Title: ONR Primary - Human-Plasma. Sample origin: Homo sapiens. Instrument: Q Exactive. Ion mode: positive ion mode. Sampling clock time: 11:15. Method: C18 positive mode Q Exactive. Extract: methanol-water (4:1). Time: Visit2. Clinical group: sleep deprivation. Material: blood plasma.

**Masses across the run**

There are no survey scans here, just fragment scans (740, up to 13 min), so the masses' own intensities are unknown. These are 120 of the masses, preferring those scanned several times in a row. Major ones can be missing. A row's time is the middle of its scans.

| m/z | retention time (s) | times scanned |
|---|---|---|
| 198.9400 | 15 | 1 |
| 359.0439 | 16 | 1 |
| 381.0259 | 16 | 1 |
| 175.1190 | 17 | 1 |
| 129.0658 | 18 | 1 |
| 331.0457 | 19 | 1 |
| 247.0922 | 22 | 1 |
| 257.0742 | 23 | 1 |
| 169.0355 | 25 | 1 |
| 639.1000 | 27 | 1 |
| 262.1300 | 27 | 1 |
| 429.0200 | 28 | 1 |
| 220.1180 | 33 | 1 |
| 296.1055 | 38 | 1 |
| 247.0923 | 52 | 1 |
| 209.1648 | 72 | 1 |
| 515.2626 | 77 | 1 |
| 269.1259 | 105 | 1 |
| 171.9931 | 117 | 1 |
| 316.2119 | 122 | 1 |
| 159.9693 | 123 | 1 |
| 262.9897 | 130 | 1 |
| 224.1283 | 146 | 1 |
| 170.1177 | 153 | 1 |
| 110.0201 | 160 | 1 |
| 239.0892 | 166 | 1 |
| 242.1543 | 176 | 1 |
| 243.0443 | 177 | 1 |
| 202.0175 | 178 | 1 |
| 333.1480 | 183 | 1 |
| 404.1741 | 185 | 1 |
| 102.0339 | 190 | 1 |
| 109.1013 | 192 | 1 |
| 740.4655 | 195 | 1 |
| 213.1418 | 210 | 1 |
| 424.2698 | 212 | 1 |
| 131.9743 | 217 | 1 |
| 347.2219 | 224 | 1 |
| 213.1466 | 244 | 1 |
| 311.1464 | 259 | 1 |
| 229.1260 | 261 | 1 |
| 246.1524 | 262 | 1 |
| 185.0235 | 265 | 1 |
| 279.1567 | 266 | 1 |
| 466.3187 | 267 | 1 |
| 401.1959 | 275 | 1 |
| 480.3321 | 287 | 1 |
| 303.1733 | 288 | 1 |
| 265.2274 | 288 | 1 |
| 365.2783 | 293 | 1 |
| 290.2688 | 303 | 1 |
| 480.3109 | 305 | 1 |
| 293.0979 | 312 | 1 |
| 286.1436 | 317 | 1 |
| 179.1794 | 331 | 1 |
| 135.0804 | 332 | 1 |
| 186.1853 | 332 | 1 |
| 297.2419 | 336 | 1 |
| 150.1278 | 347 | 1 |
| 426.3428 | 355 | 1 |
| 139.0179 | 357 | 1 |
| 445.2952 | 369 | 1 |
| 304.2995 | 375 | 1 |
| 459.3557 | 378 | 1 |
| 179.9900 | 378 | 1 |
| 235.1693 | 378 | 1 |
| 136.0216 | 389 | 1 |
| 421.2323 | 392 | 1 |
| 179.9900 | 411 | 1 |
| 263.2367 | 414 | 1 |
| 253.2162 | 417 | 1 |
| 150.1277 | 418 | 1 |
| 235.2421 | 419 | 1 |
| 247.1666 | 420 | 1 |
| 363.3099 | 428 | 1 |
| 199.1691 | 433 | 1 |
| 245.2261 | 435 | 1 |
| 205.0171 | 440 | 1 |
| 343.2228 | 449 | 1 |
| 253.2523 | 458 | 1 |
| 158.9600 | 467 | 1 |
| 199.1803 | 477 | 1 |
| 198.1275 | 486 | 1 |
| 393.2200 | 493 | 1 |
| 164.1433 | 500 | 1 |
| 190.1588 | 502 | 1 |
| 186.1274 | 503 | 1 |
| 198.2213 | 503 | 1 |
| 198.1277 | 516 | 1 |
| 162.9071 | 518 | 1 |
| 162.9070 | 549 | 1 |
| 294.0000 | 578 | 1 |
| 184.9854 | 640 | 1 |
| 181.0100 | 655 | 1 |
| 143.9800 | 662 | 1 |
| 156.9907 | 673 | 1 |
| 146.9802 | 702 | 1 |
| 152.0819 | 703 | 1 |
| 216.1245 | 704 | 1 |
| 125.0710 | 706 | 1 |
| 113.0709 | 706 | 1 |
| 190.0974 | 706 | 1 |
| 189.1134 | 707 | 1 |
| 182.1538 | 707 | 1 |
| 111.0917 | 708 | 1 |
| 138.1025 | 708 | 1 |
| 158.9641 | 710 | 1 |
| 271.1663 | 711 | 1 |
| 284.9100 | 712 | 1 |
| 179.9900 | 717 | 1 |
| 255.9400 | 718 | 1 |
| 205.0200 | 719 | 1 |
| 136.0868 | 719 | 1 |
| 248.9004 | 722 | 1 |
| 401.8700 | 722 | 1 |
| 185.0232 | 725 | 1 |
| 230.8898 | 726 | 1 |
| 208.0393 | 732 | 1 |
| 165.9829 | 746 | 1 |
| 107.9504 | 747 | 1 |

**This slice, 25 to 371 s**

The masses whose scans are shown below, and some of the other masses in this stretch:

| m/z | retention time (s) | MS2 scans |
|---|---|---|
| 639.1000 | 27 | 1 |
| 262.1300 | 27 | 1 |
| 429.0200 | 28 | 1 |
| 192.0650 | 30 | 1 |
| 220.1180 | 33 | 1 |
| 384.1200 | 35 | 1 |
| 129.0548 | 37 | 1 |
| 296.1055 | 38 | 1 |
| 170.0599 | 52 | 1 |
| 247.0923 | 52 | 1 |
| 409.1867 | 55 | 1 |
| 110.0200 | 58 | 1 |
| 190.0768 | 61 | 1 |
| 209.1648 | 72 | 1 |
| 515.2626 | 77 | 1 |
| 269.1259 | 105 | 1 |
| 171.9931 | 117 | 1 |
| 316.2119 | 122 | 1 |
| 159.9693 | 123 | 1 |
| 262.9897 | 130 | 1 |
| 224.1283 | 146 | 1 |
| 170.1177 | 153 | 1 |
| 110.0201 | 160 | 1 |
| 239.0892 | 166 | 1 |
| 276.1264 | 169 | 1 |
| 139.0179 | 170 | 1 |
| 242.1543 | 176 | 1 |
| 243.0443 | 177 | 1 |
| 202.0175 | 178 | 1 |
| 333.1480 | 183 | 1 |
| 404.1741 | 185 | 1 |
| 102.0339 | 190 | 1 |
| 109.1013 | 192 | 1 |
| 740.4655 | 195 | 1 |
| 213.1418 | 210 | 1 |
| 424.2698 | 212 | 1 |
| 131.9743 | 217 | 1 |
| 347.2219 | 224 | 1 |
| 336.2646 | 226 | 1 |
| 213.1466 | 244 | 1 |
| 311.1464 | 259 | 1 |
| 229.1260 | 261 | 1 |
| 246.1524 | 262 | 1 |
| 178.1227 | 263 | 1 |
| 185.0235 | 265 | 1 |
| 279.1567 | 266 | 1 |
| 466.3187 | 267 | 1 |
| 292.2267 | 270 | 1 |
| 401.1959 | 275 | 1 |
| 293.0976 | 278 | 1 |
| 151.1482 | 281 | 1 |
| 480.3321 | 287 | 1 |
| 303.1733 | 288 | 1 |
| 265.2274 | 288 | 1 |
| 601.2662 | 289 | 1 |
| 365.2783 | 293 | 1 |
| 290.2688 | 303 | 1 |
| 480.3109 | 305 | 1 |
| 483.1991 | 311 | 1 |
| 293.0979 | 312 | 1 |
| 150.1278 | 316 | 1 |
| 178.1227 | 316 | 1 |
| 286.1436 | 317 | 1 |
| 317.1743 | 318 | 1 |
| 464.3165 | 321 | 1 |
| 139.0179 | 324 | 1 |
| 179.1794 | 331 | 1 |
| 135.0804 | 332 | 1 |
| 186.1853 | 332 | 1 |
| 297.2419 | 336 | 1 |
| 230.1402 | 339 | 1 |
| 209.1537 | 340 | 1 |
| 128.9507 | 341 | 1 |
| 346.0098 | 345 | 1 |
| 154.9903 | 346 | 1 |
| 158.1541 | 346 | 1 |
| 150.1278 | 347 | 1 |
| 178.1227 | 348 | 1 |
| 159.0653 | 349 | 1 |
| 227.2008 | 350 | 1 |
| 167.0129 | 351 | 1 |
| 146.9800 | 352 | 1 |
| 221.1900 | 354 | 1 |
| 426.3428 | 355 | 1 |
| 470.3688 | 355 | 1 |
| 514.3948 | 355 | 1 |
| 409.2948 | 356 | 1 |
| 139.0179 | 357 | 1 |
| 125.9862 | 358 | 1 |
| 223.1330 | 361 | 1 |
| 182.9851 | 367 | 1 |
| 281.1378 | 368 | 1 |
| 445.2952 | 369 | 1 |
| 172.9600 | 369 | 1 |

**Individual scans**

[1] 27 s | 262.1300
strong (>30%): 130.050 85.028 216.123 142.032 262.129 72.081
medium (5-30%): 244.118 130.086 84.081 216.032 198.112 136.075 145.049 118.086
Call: Ion formula probably C11H20NO6+. Estimated probability 0.80.
Peaks: 262.129 = C11H20NO6+ precursor; 244.118 = C11H18NO5+ loss of H2O; 216.123 = C10H18NO4+ loss of CH2O2; 198.112 = C10H16NO3+ loss of CH2O2 + H2O; 145.049 = C6H9O4+; 136.075 = C8H10NO+; 130.086 = C6H12NO2+; 130.050 = C5H8NO3+; 118.086 = C5H12NO2+; 85.028 = C4H5O2+; 84.081 = C5H10N+; 72.081 = C4H10N+

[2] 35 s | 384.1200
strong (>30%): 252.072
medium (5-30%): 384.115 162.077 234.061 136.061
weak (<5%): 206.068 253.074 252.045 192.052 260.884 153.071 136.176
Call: Fragments with one fitting formula: 162.077 C7H8N5+, 136.061 C5H6N5+.

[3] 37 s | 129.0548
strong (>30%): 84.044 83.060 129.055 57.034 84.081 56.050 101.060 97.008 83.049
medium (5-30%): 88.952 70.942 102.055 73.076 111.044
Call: Mass differences fit CO to 101.060, CH2O2 to 83.049. Fragments with one fitting formula: 111.044 C6H7O2+, 101.060 C5H9O2+, 84.044 C4H6NO+, 83.060 C4H7N2+, 83.049 C5H7O+, 57.034 C3H5O+, 56.050 C3H6N+. Often a marker: 84.044 (glutamate or glutamine fragment); isomers are possible.

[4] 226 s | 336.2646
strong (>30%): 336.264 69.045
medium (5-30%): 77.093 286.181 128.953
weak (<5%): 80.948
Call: Ion formula probably C19H34N3O2+. Estimated probability 0.59.
Peaks: 336.264 = C19H34N3O2+ precursor; 69.045 = C3H5N2+

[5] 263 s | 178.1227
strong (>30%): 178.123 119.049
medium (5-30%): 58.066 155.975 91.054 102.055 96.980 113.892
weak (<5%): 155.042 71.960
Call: C11H16NO+; most likely C11H16NO as [M]+. No structure assigned. A better scan would help confirm this. Estimated probability 0.82.
Candidates for C11H16NO [M]+, with the chance of each: (2-formylphenyl)methyl-trimethylazanium, C[N+](C)(C)Cc1ccccc1C=O: 0.31; trimethyl(phenacyl)azanium, C[N+](C)(C)CC(=O)c1ccccc1: 0.12; (3-formylphenyl)methyl-trimethylazanium, C[N+](C)(C)Cc1cccc(C=O)c1: 0.11; (4-formylphenyl)methyl-trimethylazanium, C[N+](C)(C)Cc1ccc(C=O)cc1: 0.09; something else: 0.37
Peaks: 178.123 = C11H16NO+ precursor; 119.049 = C8H7O+ loss of C3H9N; 91.054 = C7H7+ loss of C4H9NO; 58.066 = C3H8N+

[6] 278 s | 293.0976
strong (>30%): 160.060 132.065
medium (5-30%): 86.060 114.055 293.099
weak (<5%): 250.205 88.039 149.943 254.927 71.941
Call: [M+H]+ of C10H16N2O8: EDTA, O=C(O)CN(CCN(CC(=O)O)CC(=O)O)CC(=O)O. Estimated probability 0.92.
Candidates for C10H16N2O8 [M+H]+, with the chance of each: EDTA, O=C(O)CN(CCN(CC(=O)O)CC(=O)O)CC(=O)O: 0.92; something else: 0.08
Peaks: 293.099 = C10H17N2O8+ precursor; 160.060 = C6H10NO4+ (*CCN(CC(=O)O)CC(=O)O); 132.065 = C5H10NO3+; 114.055 = C5H8NO2+; 86.060 = C4H8NO+

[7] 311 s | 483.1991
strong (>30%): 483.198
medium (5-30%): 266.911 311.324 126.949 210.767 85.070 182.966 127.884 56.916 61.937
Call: The ion is C25H32NaO8+. This ion alone may not settle the call.

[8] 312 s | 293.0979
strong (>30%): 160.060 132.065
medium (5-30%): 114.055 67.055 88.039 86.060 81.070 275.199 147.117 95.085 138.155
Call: Level 2: EDTA | C10H16N2O8 | [M+H]+ | O=C(O)CN(CCN(CC(=O)O)CC(=O)O)CC(=O)O.
Peaks: 160.060 = C6H10NO4+ (*CCN(CC(=O)O)CC(=O)O); 132.065 = C5H10NO3+; 114.055 = C5H8NO2+; 88.039 = C3H6NO2+; 86.060 = C4H8NO+

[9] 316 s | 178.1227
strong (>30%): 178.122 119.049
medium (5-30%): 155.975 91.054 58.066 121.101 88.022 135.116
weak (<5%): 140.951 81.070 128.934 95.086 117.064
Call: The ion is C11H16NO+. Estimated probability 1.00.
Candidates for C11H16NO [M]+, with the chance of each: trimethyl(phenacyl)azanium, C[N+](C)(C)CC(=O)c1ccccc1: 0.23; (3-formylphenyl)methyl-trimethylazanium, C[N+](C)(C)Cc1cccc(C=O)c1: 0.18; (2-formylphenyl)methyl-trimethylazanium, C[N+](C)(C)Cc1ccccc1C=O: 0.17; (4-formylphenyl)methyl-trimethylazanium, C[N+](C)(C)Cc1ccc(C=O)cc1: 0.04; something else: 0.38
Peaks: 178.122 = C11H16NO+ precursor; 135.116 = C10H15+ loss of HNCO; 121.101 = C9H13+ loss of C2H3NO; 119.049 = C8H7O+ loss of C3H9N; 95.086 = C7H11+ loss of C4H5NO; 91.054 = C7H7+ loss of C4H9NO; 81.070 = C6H9+ loss of C5H7NO; 58.066 = C3H8N+

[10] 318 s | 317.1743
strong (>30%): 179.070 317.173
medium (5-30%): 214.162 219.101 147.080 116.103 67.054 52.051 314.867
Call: Ion formula probably C19H25O4+. Estimated probability 0.71.
Candidates for C19H24O4 [M+H]+, with the chance of each: C=CCCC1(C)CC(=O)c2ccc(OC(C)=O)c(CCC)c2O1: 0.09; CCCc1cc2c(c(O)c1C(=O)O)C1C=CCCC1C(C)(C)O2: 0.04; C=CCC(C)=CCC(=CC)C1=C(C)C(=O)C(OC)=C(OC)C1=O: 0.03; something else: 0.84
Peaks: 317.173 = C19H25O4+ precursor; 219.101 = C13H15O3+ loss of C6H10O; 179.070 = C10H11O3+; 147.080 = C10H11O+; 67.054 = C5H7+

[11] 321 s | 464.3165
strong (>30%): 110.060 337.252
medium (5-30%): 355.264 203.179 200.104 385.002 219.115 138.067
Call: Tentative formulas, best first: C30H42NO3+ 0.58. The first would be C30H41NO3 as [M+H]+. If C30H42NO3+: assigned product ions: 355.264 C24H35O2+, 337.252 C24H33O+, 203.179 C15H23+, 110.060 C6H8NO+.

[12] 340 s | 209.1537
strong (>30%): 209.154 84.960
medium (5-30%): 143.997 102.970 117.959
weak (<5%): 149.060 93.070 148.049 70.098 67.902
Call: Ion formula probably C13H21O2+. A better scan would help confirm this.

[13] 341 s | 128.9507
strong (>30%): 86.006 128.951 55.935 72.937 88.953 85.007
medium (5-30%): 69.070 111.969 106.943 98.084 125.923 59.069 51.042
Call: Reads as inorganic or metal-containing ion. Estimated probability 0.80.

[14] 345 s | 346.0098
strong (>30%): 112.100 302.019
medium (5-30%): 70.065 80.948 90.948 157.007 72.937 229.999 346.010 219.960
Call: Mass differences fit CO2 to 302.019. Fragments with one fitting formula: 70.065 C4H8N+.

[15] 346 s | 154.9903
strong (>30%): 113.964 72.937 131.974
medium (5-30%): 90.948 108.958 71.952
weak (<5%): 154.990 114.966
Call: Reads as inorganic or metal-containing ion. Estimated probability 0.80.

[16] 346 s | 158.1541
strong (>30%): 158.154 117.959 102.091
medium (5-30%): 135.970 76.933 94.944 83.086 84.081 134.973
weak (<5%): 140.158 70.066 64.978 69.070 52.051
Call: C9H20NO+; most likely C9H19NO as [M+H]+. No structure assigned.

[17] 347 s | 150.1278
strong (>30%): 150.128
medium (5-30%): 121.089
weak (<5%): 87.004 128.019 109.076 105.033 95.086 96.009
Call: The ion is C10H16N+.

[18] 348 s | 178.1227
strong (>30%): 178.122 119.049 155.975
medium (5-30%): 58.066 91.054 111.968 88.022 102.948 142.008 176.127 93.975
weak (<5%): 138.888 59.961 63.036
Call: The ion is C11H16NO+. Estimated probability 1.00.
Candidates for C11H16NO [M]+, with the chance of each: trimethyl(phenacyl)azanium, C[N+](C)(C)CC(=O)c1ccccc1: 0.23; (3-formylphenyl)methyl-trimethylazanium, C[N+](C)(C)Cc1cccc(C=O)c1: 0.18; (2-formylphenyl)methyl-trimethylazanium, C[N+](C)(C)Cc1ccccc1C=O: 0.17; (4-formylphenyl)methyl-trimethylazanium, C[N+](C)(C)Cc1ccc(C=O)cc1: 0.04; something else: 0.38
Peaks: 178.122 = C11H16NO+ precursor; 119.049 = C8H7O+ loss of C3H9N; 91.054 = C7H7+ loss of C4H9NO; 58.066 = C3H8N+

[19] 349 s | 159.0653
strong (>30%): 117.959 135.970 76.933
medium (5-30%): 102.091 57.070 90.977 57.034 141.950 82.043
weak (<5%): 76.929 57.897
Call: Reads as inorganic or metal-containing ion. Estimated probability 0.80.

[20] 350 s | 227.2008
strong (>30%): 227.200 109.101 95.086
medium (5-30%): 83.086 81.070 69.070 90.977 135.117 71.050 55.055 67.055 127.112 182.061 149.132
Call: C14H27O2+; most likely C14H26O2 as [M+H]+. No structure assigned. Estimated probability 0.88.
Candidates for C14H26O2 [M+H]+, with the chance of each: oxacyclopentadecan-8-one, O=C1CCCCCCCOCCCCCC1: 0.06; 14-hydroxytetradec-9-en-2-one, CC(=O)CCCCCCC=CCCCCO: 0.05; tetradeca-5,9-diene-1,14-diol, OCCCCC=CCCC=CCCCCO: 0.04; something else: 0.85
Peaks: 227.200 = C14H27O2+ precursor; 149.132 = C11H17+; 127.112 = C8H15O+; 109.101 = C8H13+; 95.086 = C7H11+; 83.086 = C6H11+; 81.070 = C6H9+; 71.050 = C4H7O+; 69.070 = C5H9+; 67.055 = C5H7+; 55.055 = C4H7+

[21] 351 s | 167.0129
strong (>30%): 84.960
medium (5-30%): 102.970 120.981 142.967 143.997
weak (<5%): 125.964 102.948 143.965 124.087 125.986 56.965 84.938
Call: Reads as inorganic or metal-containing ion. Estimated probability 0.80.

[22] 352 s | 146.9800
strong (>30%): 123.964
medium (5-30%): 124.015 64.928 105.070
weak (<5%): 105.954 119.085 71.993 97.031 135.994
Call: Reads as inorganic or metal-containing ion. A better scan would help confirm this. Estimated probability 0.67.

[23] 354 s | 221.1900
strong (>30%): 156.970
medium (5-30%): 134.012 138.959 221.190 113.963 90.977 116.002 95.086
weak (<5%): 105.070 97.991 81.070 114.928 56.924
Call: Ion formula probably C15H25O+. Much of the strong signal is not assigned to this ion.

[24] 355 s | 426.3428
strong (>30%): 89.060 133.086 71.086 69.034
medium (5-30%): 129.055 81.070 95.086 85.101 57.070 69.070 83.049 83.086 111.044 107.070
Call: Tentatively CCCCCCCCCOCCOCCOCCOCCOCCOCCO or a related isomer (C21H44O7, [M+NH4]+). Estimated probability 0.52.
Candidates for C21H44O7 [M+NH4]+, with the chance of each: CCCCCCCCCOCCOCCOCCOCCOCCOCCO: 0.41; CCC(C)CCCCCOCCOCCOCCOCCOCCOCCO (in silico): 0.03; something else: 0.56
Peaks: 133.086 = C6H13O3+; 129.055 = C6H9O3+; 111.044 = C6H7O2+; 107.070 = C4H11O3+; 95.086 = C7H11+; 89.060 = C4H9O2+; 85.101 = C6H13+; 83.086 = C6H11+; 83.049 = C5H7O+; 81.070 = C6H9+; 71.086 = C5H11+; 69.070 = C5H9+; 69.034 = C4H5O+; 57.070 = C4H9+

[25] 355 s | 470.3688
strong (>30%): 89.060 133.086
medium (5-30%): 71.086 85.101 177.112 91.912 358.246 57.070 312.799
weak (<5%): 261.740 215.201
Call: Tentatively CCCCCCCCCOCCOCCOCCOCCOCCOCCOCCO or a related isomer (C23H48O8, [M+NH4]+). Estimated probability 0.52. Class: Organooxygen compounds.
Candidates for C23H48O8 [M+NH4]+, with the chance of each: CCCCCCCCCOCCOCCOCCOCCOCCOCCOCCO: 0.41; CCC(C)CCCCCOCCOCCOCCOCCOCCOCCOCCO (in silico): 0.03; CC(C)CCCCCCOCCOCCOCCOCCOCCOCCOCCO (in silico): 0.03; something else: 0.53
Peaks: 215.201 = C13H27O2+; 177.112 = C8H17O4+; 133.086 = C6H13O3+; 89.060 = C4H9O2+; 85.101 = C6H13+; 71.086 = C5H11+; 57.070 = C4H9+

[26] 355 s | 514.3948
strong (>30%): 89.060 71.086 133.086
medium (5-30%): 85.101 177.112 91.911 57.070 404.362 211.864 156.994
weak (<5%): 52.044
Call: C25H56NO9+; most likely C25H52O9 as [M+NH4]+. No structure assigned. Estimated probability 0.94.
Candidates for C25H52O9 [M+NH4]+, with the chance of each: CCCCCCCCCOCCOCCOCCOCCOCCOCCOCCOCCO: 0.46; CC(C)CCCCCCOCCOCCOCCOCCOCCOCCOCCOCCO (in silico): 0.03; something else: 0.51
Peaks: 177.112 = C8H17O4+; 133.086 = C6H13O3+; 89.060 = C4H9O2+; 85.101 = C6H13+; 71.086 = C5H11+; 57.070 = C4H9+

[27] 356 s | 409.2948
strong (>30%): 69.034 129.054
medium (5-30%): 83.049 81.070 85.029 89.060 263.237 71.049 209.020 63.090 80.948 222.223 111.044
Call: The ion is C24H41O5+. A better scan would help confirm this. Estimated probability 0.95.
Candidates, with the chance of each: CCCCCC=CCC=CCCCCCCCC(=O)OC1COC2C(O)COC12 as [M+H]+: 0.38; CCCCCCC(O)CC=CCCCCCCCC(=O)OC1COC2C(O)COC12 as [M+H-H2O]+: 0.04; CCCCCC=CCC=CCCCCCCCC(=O)OCC(O)C1OCC(O)C1O as [M+H-H2O]+: 0.03; something else: 0.55
Peaks: 263.237 = C18H31O+; 129.054 = C6H9O3+; 111.044 = C6H7O2+; 85.029 = C4H5O2+; 83.049 = C5H7O+; 81.070 = C6H9+; 71.049 = C4H7O+; 69.034 = C4H5O+

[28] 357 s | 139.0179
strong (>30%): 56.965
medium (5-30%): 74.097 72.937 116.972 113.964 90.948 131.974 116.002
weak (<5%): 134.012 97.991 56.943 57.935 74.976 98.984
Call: Reads as inorganic or metal-containing ion. Estimated probability 0.80.

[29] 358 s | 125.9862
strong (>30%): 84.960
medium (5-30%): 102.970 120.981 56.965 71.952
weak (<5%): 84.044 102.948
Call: Probably not a sample metabolite as such: calcium adduct ion, CaC3H4NO2+. Estimated probability 0.65.

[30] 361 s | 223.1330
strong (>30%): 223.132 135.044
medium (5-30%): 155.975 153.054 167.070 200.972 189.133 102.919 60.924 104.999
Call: C13H19O3+; most likely C13H18O3 as [M+H]+. No structure assigned. A better scan would help confirm this. Estimated probability 0.83.
Peaks: 223.132 = C13H19O3+ precursor; 167.070 = C9H11O3+ loss of C4H8; 153.054 = C8H9O3+ loss of C5H10; 135.044 = C8H7O2+ loss of C5H12O

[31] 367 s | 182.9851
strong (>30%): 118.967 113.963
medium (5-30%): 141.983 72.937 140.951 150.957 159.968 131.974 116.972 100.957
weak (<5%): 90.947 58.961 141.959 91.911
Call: Reads as inorganic or metal-containing ion. Estimated probability 0.80.

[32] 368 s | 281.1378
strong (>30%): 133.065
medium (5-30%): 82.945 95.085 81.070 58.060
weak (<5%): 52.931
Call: C15H21O5+; most likely C15H20O5 as [M+H]+. No structure assigned. Estimated probability 0.85.
Peaks: 133.065 = C9H9O+; 95.085 = C7H11+; 81.070 = C6H9+

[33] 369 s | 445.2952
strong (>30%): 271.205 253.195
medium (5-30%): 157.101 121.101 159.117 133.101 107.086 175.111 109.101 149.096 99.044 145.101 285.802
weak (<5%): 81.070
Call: The ion is C27H41O5+. Estimated probability 1.00.
Peaks: 271.205 = C19H27O+; 253.195 = C19H25+; 175.111 = C12H15O+; 159.117 = C12H15+; 157.101 = C12H13+; 149.096 = C10H13O+; 145.101 = C11H13+; 133.101 = C10H13+; 121.101 = C9H13+; 109.101 = C8H13+; 107.086 = C8H11+; 99.044 = C5H7O2+; 81.070 = C6H9+

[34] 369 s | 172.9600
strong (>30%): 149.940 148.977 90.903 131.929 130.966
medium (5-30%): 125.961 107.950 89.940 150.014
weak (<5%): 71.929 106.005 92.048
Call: Reads as inorganic or metal-containing ion. Estimated probability 0.80.

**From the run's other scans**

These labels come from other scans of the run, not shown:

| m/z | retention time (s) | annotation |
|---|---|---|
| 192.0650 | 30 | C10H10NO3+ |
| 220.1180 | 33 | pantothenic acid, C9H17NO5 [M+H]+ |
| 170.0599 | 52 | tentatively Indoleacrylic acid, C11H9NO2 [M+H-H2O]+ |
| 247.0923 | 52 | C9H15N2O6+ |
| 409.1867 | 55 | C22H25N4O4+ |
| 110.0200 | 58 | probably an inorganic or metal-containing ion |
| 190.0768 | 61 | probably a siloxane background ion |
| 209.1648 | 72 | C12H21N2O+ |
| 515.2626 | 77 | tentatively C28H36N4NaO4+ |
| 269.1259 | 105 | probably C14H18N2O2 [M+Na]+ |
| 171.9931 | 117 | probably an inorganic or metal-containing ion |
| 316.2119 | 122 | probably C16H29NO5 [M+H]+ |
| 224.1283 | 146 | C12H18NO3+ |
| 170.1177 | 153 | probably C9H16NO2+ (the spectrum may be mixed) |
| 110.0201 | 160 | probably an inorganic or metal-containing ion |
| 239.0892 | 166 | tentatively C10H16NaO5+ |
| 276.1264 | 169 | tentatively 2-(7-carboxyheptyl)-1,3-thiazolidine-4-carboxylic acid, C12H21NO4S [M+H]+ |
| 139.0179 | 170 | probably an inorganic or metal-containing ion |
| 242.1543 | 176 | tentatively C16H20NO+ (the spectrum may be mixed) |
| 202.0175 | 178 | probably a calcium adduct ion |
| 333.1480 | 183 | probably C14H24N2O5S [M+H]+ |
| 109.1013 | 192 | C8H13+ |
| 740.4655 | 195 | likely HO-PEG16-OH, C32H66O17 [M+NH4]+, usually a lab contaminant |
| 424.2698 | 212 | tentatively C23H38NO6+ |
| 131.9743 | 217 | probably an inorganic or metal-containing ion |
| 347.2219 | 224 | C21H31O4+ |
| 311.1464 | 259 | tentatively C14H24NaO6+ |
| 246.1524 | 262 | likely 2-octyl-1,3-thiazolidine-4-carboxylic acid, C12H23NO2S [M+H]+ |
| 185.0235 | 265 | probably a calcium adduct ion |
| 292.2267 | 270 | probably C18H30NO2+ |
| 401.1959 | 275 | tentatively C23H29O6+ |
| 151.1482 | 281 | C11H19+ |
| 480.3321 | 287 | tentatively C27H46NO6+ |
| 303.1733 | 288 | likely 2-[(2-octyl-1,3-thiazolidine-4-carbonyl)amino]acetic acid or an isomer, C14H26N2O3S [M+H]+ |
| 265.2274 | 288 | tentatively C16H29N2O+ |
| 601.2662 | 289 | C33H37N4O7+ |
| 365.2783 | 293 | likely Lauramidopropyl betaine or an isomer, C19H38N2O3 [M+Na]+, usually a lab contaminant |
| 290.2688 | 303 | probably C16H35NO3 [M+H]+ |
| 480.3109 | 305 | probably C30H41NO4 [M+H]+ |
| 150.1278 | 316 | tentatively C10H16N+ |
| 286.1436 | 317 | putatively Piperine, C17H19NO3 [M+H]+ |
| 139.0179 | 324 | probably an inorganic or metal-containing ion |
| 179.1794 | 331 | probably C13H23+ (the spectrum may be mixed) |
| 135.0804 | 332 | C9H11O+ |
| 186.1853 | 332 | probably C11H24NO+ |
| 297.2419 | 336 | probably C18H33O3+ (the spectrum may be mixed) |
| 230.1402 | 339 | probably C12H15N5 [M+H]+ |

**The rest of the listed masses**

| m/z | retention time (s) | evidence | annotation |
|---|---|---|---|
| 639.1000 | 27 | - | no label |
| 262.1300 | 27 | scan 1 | tentatively C11H20NO6+ |
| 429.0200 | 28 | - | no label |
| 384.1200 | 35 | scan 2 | no label |
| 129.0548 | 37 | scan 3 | no label |
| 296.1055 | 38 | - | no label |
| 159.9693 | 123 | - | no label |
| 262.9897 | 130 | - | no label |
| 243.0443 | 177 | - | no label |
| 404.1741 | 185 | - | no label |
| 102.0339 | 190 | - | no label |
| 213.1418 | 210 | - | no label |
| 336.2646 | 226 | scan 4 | tentatively C19H34N3O2+ |
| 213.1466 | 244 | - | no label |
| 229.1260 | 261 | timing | probably [M+H-NH3]+ of the molecule that gives 246.1524 (likely 2-octyl-1,3-thiazolidine-4-carboxylic acid) |
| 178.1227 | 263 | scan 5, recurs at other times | probably C11H16NO [M]+ (perhaps background, or a peak's tail) |
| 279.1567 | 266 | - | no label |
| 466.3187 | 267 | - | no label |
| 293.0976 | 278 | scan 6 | EDTA, C10H16N2O8 [M+H]+, usually a lab contaminant |
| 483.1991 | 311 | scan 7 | probably C25H32NaO8+ |
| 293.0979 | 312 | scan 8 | putatively EDTA, C10H16N2O8 [M+H]+, usually a lab contaminant |
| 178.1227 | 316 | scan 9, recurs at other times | C11H16NO+ (perhaps background, or a peak's tail) |
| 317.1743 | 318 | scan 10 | tentatively C19H25O4+ |
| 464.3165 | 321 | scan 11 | no label |
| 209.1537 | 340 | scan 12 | tentatively C13H21O2+ |
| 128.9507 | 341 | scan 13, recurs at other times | probably an inorganic or metal-containing ion (perhaps background, or a peak's tail) |
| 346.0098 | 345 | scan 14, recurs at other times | no label (perhaps background, or a peak's tail) |
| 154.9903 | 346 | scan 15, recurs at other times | probably an inorganic or metal-containing ion (perhaps background, or a peak's tail) |
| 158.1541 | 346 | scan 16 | probably C9H19NO [M+H]+ |
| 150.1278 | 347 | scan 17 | probably C10H16N+ |
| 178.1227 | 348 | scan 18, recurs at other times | C11H16NO+ (perhaps background, or a peak's tail) |
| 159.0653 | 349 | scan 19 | probably an inorganic or metal-containing ion |
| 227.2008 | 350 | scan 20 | probably C14H26O2 [M+H]+ |
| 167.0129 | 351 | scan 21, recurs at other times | probably an inorganic or metal-containing ion (perhaps background, or a peak's tail) |
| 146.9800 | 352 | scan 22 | probably an inorganic or metal-containing ion |
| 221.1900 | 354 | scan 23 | tentatively C15H25O+ (the spectrum may be mixed) |
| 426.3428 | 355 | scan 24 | tentatively CCCCCCCCCOCCOCCOCCOCCOCCOCCO or an isomer, C21H44O7 [M+NH4]+, usually a lab contaminant |
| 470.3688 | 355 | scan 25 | tentatively CCCCCCCCCOCCOCCOCCOCCOCCOCCOCCO or an isomer, C23H48O8 [M+NH4]+, usually a lab contaminant |
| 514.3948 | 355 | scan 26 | probably C25H52O9 [M+NH4]+ |
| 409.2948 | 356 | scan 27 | probably C24H41O5+ |
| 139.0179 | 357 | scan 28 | probably an inorganic or metal-containing ion |
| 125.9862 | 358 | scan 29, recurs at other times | probably a calcium adduct ion (perhaps background, or a peak's tail) |
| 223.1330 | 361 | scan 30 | probably C13H18O3 [M+H]+ |
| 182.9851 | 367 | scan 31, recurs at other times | probably an inorganic or metal-containing ion (perhaps background, or a peak's tail) |
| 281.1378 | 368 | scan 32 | probably C15H20O5 [M+H]+ |
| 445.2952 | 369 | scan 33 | C27H41O5+ |
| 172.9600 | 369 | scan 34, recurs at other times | probably an inorganic or metal-containing ion (perhaps background, or a peak's tail) |

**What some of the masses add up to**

- At 262 s, 2 masses probably come from one molecule, likely 2-octyl-1,3-thiazolidine-4-carboxylic acid (C12H23NO2S): 246.1524 [M+H]+ and 229.1260 [M+H-NH3]+.